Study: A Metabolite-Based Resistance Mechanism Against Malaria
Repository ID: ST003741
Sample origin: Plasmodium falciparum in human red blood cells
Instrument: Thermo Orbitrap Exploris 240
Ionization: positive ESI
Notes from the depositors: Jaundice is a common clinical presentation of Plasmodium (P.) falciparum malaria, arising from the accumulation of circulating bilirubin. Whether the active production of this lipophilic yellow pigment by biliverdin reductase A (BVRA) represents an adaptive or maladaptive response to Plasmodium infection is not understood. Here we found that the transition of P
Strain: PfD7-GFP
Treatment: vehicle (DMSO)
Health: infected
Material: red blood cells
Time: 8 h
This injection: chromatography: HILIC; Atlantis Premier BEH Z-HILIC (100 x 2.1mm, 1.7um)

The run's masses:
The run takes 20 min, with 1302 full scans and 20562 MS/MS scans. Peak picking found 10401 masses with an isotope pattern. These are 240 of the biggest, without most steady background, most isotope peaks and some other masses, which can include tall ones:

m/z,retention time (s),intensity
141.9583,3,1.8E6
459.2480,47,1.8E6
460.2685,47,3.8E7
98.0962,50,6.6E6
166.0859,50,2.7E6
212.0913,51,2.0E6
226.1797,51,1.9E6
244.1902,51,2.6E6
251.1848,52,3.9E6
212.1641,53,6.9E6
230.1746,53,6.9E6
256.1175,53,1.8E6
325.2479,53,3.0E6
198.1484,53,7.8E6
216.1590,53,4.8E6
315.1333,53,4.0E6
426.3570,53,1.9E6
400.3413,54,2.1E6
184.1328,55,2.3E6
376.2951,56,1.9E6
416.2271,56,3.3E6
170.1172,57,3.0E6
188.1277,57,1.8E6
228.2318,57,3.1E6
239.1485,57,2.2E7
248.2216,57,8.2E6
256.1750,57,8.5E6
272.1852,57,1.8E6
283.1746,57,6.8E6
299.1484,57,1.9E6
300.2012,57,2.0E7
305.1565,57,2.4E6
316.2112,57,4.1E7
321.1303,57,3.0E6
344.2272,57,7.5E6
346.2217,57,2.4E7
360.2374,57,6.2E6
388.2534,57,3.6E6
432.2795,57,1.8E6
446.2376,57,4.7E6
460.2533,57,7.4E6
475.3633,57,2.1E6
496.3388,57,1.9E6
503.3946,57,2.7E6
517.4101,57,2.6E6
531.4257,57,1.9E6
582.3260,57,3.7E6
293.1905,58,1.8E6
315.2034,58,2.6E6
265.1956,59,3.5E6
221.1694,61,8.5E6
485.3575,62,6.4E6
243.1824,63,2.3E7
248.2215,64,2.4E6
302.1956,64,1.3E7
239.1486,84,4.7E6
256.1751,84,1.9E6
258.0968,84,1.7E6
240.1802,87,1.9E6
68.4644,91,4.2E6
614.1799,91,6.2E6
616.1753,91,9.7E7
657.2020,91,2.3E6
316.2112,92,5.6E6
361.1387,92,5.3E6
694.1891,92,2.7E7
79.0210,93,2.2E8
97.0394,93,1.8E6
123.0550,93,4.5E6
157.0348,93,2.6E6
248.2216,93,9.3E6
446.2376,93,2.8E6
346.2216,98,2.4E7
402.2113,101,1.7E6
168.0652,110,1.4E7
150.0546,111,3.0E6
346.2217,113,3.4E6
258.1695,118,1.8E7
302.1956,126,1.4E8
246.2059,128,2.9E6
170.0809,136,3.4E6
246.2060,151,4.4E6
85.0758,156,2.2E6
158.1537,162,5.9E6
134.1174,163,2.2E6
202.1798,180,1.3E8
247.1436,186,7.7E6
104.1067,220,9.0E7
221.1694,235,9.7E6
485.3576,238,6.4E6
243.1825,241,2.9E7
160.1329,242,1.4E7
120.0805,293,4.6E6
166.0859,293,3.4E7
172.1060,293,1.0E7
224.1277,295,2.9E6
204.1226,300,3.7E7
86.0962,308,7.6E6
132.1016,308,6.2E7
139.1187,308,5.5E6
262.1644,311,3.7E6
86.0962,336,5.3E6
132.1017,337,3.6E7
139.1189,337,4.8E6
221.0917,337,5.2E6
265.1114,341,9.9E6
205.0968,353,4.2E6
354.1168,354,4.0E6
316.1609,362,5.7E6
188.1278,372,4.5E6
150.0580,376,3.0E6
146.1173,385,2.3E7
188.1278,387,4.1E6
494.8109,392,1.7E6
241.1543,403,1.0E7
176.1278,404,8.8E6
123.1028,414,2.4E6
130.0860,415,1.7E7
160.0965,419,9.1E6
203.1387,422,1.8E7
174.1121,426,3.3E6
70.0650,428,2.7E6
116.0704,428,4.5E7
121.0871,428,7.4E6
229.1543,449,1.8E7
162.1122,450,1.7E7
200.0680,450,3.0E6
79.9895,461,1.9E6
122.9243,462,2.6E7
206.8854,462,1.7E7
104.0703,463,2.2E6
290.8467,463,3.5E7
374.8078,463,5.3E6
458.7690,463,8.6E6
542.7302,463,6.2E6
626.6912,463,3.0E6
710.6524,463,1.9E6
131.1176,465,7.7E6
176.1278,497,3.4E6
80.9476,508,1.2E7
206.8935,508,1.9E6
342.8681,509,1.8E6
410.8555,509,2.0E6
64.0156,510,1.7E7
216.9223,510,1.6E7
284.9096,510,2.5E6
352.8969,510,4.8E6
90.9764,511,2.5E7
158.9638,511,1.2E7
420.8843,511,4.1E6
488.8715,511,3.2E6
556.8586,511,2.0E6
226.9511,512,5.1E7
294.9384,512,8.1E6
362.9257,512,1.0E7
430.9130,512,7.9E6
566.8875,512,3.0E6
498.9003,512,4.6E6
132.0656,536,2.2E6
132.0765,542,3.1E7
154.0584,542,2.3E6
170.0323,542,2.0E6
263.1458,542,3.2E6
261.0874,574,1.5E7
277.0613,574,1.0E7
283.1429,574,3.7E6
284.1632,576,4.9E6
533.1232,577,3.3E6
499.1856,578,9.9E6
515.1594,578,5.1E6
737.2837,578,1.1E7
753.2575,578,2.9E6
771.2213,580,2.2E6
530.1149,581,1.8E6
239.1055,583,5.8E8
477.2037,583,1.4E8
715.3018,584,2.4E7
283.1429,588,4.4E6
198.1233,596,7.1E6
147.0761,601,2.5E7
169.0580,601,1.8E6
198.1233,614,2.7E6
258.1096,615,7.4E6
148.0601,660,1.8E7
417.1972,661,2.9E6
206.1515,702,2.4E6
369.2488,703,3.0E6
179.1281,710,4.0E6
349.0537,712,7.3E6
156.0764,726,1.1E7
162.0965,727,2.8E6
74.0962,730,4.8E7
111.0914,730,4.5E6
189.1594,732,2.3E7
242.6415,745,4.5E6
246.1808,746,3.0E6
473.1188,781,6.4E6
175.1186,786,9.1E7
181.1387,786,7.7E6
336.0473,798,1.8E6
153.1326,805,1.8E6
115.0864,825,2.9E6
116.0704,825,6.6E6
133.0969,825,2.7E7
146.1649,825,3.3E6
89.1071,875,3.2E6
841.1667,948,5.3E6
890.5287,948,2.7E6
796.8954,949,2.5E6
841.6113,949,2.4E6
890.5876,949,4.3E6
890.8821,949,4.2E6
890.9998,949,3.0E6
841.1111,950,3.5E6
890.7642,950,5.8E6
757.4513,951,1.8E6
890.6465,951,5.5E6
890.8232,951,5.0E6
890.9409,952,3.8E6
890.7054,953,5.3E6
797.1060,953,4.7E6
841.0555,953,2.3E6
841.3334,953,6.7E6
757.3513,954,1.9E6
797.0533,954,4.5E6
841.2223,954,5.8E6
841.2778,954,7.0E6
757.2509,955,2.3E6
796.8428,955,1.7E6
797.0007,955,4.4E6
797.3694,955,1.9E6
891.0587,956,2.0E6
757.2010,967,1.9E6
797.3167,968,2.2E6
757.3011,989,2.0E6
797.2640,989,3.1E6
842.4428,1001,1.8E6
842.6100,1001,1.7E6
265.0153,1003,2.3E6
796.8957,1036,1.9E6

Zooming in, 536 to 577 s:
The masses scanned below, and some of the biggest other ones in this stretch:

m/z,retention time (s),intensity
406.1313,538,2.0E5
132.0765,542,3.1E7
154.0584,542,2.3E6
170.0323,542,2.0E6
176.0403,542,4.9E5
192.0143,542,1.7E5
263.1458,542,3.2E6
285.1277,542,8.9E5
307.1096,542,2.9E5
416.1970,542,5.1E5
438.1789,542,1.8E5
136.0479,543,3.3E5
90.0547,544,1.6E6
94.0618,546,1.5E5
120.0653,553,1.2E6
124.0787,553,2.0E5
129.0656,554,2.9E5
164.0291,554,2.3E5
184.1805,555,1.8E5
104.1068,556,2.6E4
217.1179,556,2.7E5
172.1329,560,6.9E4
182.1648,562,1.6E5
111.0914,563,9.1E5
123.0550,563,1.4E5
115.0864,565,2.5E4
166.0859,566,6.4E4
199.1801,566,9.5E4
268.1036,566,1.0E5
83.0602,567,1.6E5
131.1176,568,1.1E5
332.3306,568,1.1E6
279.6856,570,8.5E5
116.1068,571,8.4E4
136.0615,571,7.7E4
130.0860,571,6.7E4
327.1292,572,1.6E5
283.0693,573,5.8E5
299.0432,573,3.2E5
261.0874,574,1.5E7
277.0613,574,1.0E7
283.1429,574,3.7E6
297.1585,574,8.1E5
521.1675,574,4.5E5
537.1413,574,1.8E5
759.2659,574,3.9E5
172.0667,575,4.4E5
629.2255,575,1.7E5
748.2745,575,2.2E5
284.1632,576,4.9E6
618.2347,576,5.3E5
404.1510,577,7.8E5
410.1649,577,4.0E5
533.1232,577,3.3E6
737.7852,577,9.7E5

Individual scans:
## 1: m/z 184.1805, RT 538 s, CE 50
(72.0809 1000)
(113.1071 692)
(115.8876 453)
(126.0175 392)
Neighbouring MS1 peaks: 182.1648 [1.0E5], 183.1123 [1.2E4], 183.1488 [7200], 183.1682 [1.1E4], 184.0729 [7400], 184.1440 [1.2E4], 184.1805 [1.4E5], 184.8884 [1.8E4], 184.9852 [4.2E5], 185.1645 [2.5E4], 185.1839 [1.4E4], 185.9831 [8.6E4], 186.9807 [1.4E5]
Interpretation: C10H22N3+; most likely C10H21N3 as [M+H]+. No structure assigned. Estimated probability 0.78.
Peak formulas, by exact mass:
- 113.1071 C6H13N2+ loss of C4H9N
- 72.0809 C4H10N+ loss of C6H12N2

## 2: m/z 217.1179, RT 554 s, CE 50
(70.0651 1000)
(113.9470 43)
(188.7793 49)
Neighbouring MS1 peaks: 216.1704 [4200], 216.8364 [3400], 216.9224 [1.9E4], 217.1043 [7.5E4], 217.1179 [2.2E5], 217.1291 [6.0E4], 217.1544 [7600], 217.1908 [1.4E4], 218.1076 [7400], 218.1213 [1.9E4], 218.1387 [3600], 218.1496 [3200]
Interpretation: Composition C9H17N2O4+; not identified further. Estimated probability 0.98. Likely class: Carboxylic acids and derivatives.
Peak formulas, by exact mass:
- 70.0651 C4H8N+ loss of C5H9NO4
Candidates for C9H16N2O4 [M+H]+, with the chance of each:
- prolylthreonine, CC(O)C(NC(=O)C1CCCN1)C(=O)O (15%)
- other (85%)

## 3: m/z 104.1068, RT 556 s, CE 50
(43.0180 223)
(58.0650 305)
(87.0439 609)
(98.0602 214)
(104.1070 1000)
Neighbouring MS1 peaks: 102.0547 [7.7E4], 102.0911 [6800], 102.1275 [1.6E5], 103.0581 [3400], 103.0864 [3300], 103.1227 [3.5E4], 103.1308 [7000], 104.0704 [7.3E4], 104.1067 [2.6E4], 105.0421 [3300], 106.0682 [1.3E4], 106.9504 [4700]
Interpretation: Composition C5H14NO+; not identified further. The spectrum may be mixed.

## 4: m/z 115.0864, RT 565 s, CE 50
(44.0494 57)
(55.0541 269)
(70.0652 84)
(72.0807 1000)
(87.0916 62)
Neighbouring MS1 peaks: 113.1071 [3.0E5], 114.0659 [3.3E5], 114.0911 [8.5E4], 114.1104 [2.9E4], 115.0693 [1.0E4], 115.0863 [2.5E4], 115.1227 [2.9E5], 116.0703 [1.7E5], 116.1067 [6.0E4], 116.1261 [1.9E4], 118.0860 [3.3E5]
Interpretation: C5H11N2O+; most likely C5H10N2O as [M+H]+. No structure assigned. Estimated probability 0.90. The spectrum may be mixed.
Peak formulas, by exact mass:
- 87.0916 C4H11N2+ loss of CO
- 72.0807 C4H10N+ loss of HNCO
- 70.0652 C4H8N+ loss of CH3NO
- 55.0541 C4H7+ loss of CH4N2O
- 44.0494 C2H6N+ loss of C3H5NO

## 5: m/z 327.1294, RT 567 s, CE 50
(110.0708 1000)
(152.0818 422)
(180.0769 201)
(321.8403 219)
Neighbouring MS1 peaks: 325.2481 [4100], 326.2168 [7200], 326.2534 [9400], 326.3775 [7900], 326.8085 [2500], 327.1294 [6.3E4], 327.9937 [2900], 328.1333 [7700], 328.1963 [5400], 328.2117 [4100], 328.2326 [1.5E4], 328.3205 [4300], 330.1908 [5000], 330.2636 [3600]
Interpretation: C13H19N4O6+; most likely C13H18N4O6 as [M+H]+. No structure assigned. Estimated probability 0.99.
Peak formulas, by exact mass:
- 180.0769 C8H10N3O2+ loss of C5H9NO4
- 152.0818 C7H10N3O+ loss of C6H9NO5
- 110.0708 C5H8N3+
Candidates for C13H18N4O6 [M+H]+, with the chance of each:
- CC(=O)NC(Cc1cnc[nH]1)C(=O)NC(CCC(=O)O)C(=O)O (in silico) (14%)
- other (86%)

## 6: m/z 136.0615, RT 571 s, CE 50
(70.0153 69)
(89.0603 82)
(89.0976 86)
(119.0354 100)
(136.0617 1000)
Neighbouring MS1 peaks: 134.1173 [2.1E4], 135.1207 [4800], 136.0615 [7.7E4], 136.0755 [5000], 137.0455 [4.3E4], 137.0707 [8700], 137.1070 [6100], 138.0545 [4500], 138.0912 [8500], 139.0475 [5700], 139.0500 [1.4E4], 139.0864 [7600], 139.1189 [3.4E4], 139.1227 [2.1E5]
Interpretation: Composition C5H6N5+; not identified further. Estimated probability 1.00.
Peak formulas, by exact mass:
- 136.0617 C5H6N5+ precursor
- 119.0354 C5H3N4+ loss of NH3

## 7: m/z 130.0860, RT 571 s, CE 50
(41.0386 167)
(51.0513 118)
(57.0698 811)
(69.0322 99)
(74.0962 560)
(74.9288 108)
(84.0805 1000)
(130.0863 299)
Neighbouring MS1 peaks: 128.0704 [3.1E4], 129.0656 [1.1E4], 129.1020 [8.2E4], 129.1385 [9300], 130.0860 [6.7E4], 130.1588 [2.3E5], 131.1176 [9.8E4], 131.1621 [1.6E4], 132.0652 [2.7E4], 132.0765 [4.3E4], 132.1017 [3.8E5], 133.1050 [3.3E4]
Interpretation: C6H12NO2+; most likely C6H11NO2 as [M+H]+. No structure assigned. Estimated probability 0.96.
Peak formulas, by exact mass:
- 130.0863 C6H12NO2+ precursor
- 84.0805 C5H10N+ loss of CH2O2
- 74.0962 C4H12N+ loss of C2O2
- 57.0698 C4H9+ loss of C2H3NO2
- 41.0386 C3H5+ loss of C3H7NO2
Candidates for C6H11NO2 [M+H]+, with the chance of each:
- Pipecolic acid, O=C(O)C1CCCCN1 (21%)
- 2-imino-4-methylpentanoic acid, CC(C)CC(=N)C(=O)O (3%)
- other (76%)

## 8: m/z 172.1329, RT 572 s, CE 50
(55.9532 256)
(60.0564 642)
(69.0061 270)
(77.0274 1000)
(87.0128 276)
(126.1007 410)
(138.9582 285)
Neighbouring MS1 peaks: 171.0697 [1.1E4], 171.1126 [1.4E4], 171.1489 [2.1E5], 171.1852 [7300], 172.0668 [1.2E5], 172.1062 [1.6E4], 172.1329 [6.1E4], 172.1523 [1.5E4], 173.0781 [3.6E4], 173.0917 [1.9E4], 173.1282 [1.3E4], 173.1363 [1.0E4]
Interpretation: Composition C9H18NO2+; not identified further. The spectrum may be mixed.

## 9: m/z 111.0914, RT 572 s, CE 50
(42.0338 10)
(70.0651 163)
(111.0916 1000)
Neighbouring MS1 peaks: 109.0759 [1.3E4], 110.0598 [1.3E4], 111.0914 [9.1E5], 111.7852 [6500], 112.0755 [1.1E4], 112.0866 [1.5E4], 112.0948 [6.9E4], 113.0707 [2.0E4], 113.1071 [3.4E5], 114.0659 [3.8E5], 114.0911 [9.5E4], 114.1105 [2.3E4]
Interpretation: Composition C6H11N2+; not identified further. A better scan would help confirm this. Estimated probability 0.97.
Peak formulas, by exact mass:
- 111.0916 C6H11N2+ precursor
- 70.0651 C4H8N+ loss of C2H3N
- 42.0338 C2H4N+ loss of C4H7N

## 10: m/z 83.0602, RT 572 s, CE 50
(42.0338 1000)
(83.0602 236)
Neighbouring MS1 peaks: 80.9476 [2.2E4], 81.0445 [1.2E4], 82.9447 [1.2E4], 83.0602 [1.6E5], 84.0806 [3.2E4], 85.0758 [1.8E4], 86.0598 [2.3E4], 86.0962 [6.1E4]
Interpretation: Composition C4H7N2+; not identified further. A better scan would help confirm this. Estimated probability 0.98.
Peak formulas, by exact mass:
- 83.0602 C4H7N2+ precursor
- 42.0338 C2H4N+ loss of C2H3N

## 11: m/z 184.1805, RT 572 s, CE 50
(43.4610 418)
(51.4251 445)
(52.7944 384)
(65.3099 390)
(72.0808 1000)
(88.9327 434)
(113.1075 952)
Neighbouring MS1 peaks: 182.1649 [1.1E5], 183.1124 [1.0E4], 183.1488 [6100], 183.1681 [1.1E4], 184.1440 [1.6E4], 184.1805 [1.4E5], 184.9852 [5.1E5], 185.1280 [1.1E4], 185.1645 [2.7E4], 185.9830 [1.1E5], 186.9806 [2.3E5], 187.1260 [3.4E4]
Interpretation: C10H22N3+; most likely C10H21N3 as [M+H]+. No structure assigned. Much of the strong signal is not assigned to this ion.

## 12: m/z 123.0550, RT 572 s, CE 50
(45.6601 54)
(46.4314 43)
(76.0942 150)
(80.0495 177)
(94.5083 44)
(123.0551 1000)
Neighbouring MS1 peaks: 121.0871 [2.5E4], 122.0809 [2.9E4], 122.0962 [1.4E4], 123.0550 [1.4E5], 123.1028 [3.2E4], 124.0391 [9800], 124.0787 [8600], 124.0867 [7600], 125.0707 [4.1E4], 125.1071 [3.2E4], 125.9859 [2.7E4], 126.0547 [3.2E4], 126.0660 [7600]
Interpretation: Composition C6H7N2O+; not identified further. A better scan would help confirm this.

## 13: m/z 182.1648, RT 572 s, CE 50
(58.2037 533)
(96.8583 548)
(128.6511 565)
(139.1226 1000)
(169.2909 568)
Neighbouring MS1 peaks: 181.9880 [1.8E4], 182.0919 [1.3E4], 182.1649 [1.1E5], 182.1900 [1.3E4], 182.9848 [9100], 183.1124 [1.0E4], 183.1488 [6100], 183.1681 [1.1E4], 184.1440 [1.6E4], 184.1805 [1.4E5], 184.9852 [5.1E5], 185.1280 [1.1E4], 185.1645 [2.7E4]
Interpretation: Composition C10H20N3+; not identified further. A better scan would help confirm this. Much of the strong signal is not assigned to this ion.

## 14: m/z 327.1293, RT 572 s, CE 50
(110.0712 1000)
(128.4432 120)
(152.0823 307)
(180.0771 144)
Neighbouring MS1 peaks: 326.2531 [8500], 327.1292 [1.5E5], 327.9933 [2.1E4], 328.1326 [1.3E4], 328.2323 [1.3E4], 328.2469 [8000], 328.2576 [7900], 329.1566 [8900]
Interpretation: C13H19N4O6+; most likely C13H18N4O6 as [M+H]+. No structure assigned. Estimated probability 1.00.
Peak formulas, by exact mass:
- 180.0771 C8H10N3O2+ loss of C5H9NO4
- 152.0823 C7H10N3O+ loss of C6H9NO5
- 110.0712 C5H8N3+
Candidates for C13H18N4O6 [M+H]+, with the chance of each:
- CC(=O)NC(Cc1cnc[nH]1)C(=O)NC(CCC(=O)O)C(=O)O (in silico) (14%)
- other (86%)

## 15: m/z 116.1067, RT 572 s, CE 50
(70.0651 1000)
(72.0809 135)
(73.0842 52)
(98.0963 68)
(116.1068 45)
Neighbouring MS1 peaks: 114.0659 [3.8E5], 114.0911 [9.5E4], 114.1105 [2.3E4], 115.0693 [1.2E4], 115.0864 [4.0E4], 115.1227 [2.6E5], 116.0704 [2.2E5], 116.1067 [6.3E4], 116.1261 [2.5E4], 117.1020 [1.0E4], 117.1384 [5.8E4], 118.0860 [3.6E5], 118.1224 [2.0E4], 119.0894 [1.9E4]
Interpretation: Composition C6H14NO+; not identified further. Estimated probability 1.00.
Peak formulas, by exact mass:
- 116.1068 C6H14NO+ precursor
- 98.0963 C6H12N+ loss of H2O
- 72.0809 C4H10N+ loss of C2H4O
- 70.0651 C4H8N+ loss of C2H6O

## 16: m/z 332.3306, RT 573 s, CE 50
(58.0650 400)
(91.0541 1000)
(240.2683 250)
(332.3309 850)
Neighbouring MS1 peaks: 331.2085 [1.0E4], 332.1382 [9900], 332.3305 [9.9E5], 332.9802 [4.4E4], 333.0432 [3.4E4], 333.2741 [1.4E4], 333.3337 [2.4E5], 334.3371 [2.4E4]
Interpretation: Composition C23H42N+; not identified further. Estimated probability 1.00.
Peak formulas, by exact mass:
- 332.3309 C23H42N+ precursor
- 240.2683 C16H34N+ loss of C7H8
- 91.0541 C7H7+
- 58.0650 C3H8N+

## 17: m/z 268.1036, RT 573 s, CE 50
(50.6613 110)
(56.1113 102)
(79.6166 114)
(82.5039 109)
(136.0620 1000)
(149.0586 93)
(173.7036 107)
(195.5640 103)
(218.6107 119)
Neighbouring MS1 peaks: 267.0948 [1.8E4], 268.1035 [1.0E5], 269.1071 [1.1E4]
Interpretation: C10H14N5O4+; most likely C10H13N5O4 as [M+H]+. No structure assigned. A better scan would help confirm this. Estimated probability 0.70.
Peak formulas, by exact mass:
- 136.0620 C5H6N5+ loss of C5H8O4
Candidates for C10H13N5O4 [M+H]+, with the chance of each:
- 2-(hydroxymethyl)-5-(2-imino-1H-purin-9-yl)oxolane-3,4-diol, N=c1nc2c(c[nH]1)ncn2C1OC(CO)C(O)C1O (14%)
- Adenosine, Nc1ncnc2c1ncn2C1OC(CO)C(O)C1O (5%)
- 2-(6-aminopurin-9-yl)oxane-3,4,5-triol, Nc1ncnc2c1ncn2C1OCC(O)C(O)C1O (5%)
- other (76%)

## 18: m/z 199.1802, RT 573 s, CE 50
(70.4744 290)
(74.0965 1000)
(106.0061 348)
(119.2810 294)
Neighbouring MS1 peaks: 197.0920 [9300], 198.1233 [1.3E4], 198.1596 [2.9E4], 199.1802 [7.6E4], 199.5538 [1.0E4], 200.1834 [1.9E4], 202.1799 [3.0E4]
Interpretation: C11H23N2O+; most likely C11H22N2O as [M+H]+. No structure assigned. A better scan would help confirm this. Estimated probability 0.86.
Peak formulas, by exact mass:
- 74.0965 C4H12N+ loss of C7H11NO
Candidates for C11H22N2O [M+H]+, with the chance of each:
- 3-cyclohexyl-1,1-diethylurea, CCN(CC)C(=O)NC1CCCCC1 (33%)
- other (67%)

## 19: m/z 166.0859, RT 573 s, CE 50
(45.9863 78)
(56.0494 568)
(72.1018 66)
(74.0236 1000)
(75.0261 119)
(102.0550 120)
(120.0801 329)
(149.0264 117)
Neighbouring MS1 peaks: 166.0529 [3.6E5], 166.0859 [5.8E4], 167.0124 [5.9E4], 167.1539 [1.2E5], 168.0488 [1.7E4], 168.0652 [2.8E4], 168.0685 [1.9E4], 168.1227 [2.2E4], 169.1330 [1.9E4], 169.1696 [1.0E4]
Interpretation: [M+H]+ of C9H11NO2, probably Phenylalanine, NC(Cc1ccccc1)C(=O)O. Estimated probability 0.83. Likely class: Carboxylic acids and derivatives. The spectrum may be mixed.
Peak formulas, by exact mass:
- 120.0801 C8H10N+ phenylalanine immonium
- 102.0550 C4H8NO2+ loss of C5H4
- 74.0236 C2H4NO2+ loss of C7H8
- 56.0494 C3H6N+ loss of C6H6O2
Candidates for C9H11NO2 [M+H]+, with the chance of each:
- Phenylalanine, NC(Cc1ccccc1)C(=O)O (83%)
- other (17%)

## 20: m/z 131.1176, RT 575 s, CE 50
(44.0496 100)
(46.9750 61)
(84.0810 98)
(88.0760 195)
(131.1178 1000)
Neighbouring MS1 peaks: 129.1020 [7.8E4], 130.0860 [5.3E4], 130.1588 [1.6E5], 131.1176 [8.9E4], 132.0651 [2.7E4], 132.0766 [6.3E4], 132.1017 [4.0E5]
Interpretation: Composition C6H15N2O+; not identified further. Possibly formed in the source. Estimated probability 1.00.
Peak formulas, by exact mass:
- 131.1178 C6H15N2O+ precursor
- 88.0760 C4H10NO+ loss of C2H5N
- 84.0810 C5H10N+ loss of CH5NO
- 44.0496 C2H6N+ loss of C4H9NO

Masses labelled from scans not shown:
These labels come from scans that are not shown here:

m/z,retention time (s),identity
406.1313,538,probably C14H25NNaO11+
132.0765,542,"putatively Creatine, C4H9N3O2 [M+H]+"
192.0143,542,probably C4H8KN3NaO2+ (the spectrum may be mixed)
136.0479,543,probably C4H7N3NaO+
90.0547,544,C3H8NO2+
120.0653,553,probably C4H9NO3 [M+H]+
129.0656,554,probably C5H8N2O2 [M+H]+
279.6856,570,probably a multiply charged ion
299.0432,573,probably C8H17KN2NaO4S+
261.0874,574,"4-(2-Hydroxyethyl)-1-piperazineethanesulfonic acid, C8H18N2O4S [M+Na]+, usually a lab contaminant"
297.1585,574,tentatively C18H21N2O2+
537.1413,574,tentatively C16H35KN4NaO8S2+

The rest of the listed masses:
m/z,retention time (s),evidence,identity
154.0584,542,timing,probably [M+Na]+ of the molecule that gives 132.0765 (putatively Creatine)
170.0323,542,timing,probably [M+K]+ of the molecule that gives 132.0765 (putatively Creatine)
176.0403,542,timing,probably [M+2Na-H]+ of the molecule that gives 132.0765 (putatively Creatine)
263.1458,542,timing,probably [2M+H]+ of the molecule that gives 132.0765 (putatively Creatine)
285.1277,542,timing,probably [2M+Na]+ of the molecule that gives 132.0765 (putatively Creatine)
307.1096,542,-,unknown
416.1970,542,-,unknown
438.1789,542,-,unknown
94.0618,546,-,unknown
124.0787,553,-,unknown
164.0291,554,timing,probably [M+2Na-H]+ of the molecule that gives 120.0653 (C4H9NO3)
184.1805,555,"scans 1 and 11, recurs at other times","probably C10H21N3 [M+H]+ (perhaps background, or a peak's tail)"
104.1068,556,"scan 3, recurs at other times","probably C5H14NO+ (the spectrum may be mixed) (perhaps background, or a peak's tail)"
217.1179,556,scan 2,C9H17N2O4+
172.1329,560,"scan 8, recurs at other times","probably C9H18NO2+ (the spectrum may be mixed) (perhaps background, or a peak's tail)"
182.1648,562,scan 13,probably C10H20N3+ (the spectrum may be mixed)
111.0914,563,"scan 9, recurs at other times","probably C6H11N2+ (perhaps background, or a peak's tail)"
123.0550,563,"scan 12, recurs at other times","probably C6H7N2O+ (perhaps background, or a peak's tail)"
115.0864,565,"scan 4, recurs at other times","probably C5H10N2O [M+H]+ (the spectrum may be mixed) (perhaps background, or a peak's tail)"
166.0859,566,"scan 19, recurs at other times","likely Phenylalanine, C9H11NO2 [M+H]+ (the spectrum may be mixed) (perhaps background, or a peak's tail)"
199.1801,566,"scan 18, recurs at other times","probably C11H22N2O [M+H]+ (perhaps background, or a peak's tail)"
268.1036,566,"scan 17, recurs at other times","probably C10H13N5O4 [M+H]+ (perhaps background, or a peak's tail)"
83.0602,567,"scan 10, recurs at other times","probably C4H7N2+ (perhaps background, or a peak's tail)"
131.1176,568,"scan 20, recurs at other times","C6H15N2O+ (perhaps background, or a peak's tail)"
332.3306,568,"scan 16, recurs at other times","C23H42N+ (perhaps background, or a peak's tail)"
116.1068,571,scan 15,C6H14NO+
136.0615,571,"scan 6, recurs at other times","C5H6N5+ (perhaps background, or a peak's tail)"
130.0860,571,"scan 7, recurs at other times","probably C6H11NO2 [M+H]+ (perhaps background, or a peak's tail)"
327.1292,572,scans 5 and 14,probably C13H18N4O6 [M+H]+
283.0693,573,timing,"probably [M+2Na-H]+ of the molecule that gives 261.0874 (C8H18N2O4S), usually a lab contaminant"
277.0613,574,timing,"probably [M+K]+ of the molecule that gives 261.0874 (C8H18N2O4S), usually a lab contaminant"
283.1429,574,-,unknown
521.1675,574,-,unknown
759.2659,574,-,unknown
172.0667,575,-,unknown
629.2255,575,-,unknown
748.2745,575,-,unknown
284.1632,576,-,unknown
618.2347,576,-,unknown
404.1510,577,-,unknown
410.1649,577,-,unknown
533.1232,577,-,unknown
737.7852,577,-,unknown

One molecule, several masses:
- At 542 s, 6 masses probably come from one molecule, putatively Creatine (C4H9N3O2): 132.0765 [M+H]+, 154.0584 [M+Na]+, 170.0323 [M+K]+, 176.0403 [M+2Na-H]+, 263.1458 [2M+H]+ and 285.1277 [2M+Na]+.
- At 553 s, 2 masses probably come from one molecule, C4H9NO3: 120.0653 [M+H]+ and 164.0291 [M+2Na-H]+.
- At 574 s, 3 masses probably come from one molecule, 4-(2-Hydroxyethyl)-1-piperazineethanesulfonic acid (C8H18N2O4S), usually a lab contaminant: 261.0874 [M+Na]+, 277.0613 [M+K]+ and 283.0693 [M+2Na-H]+.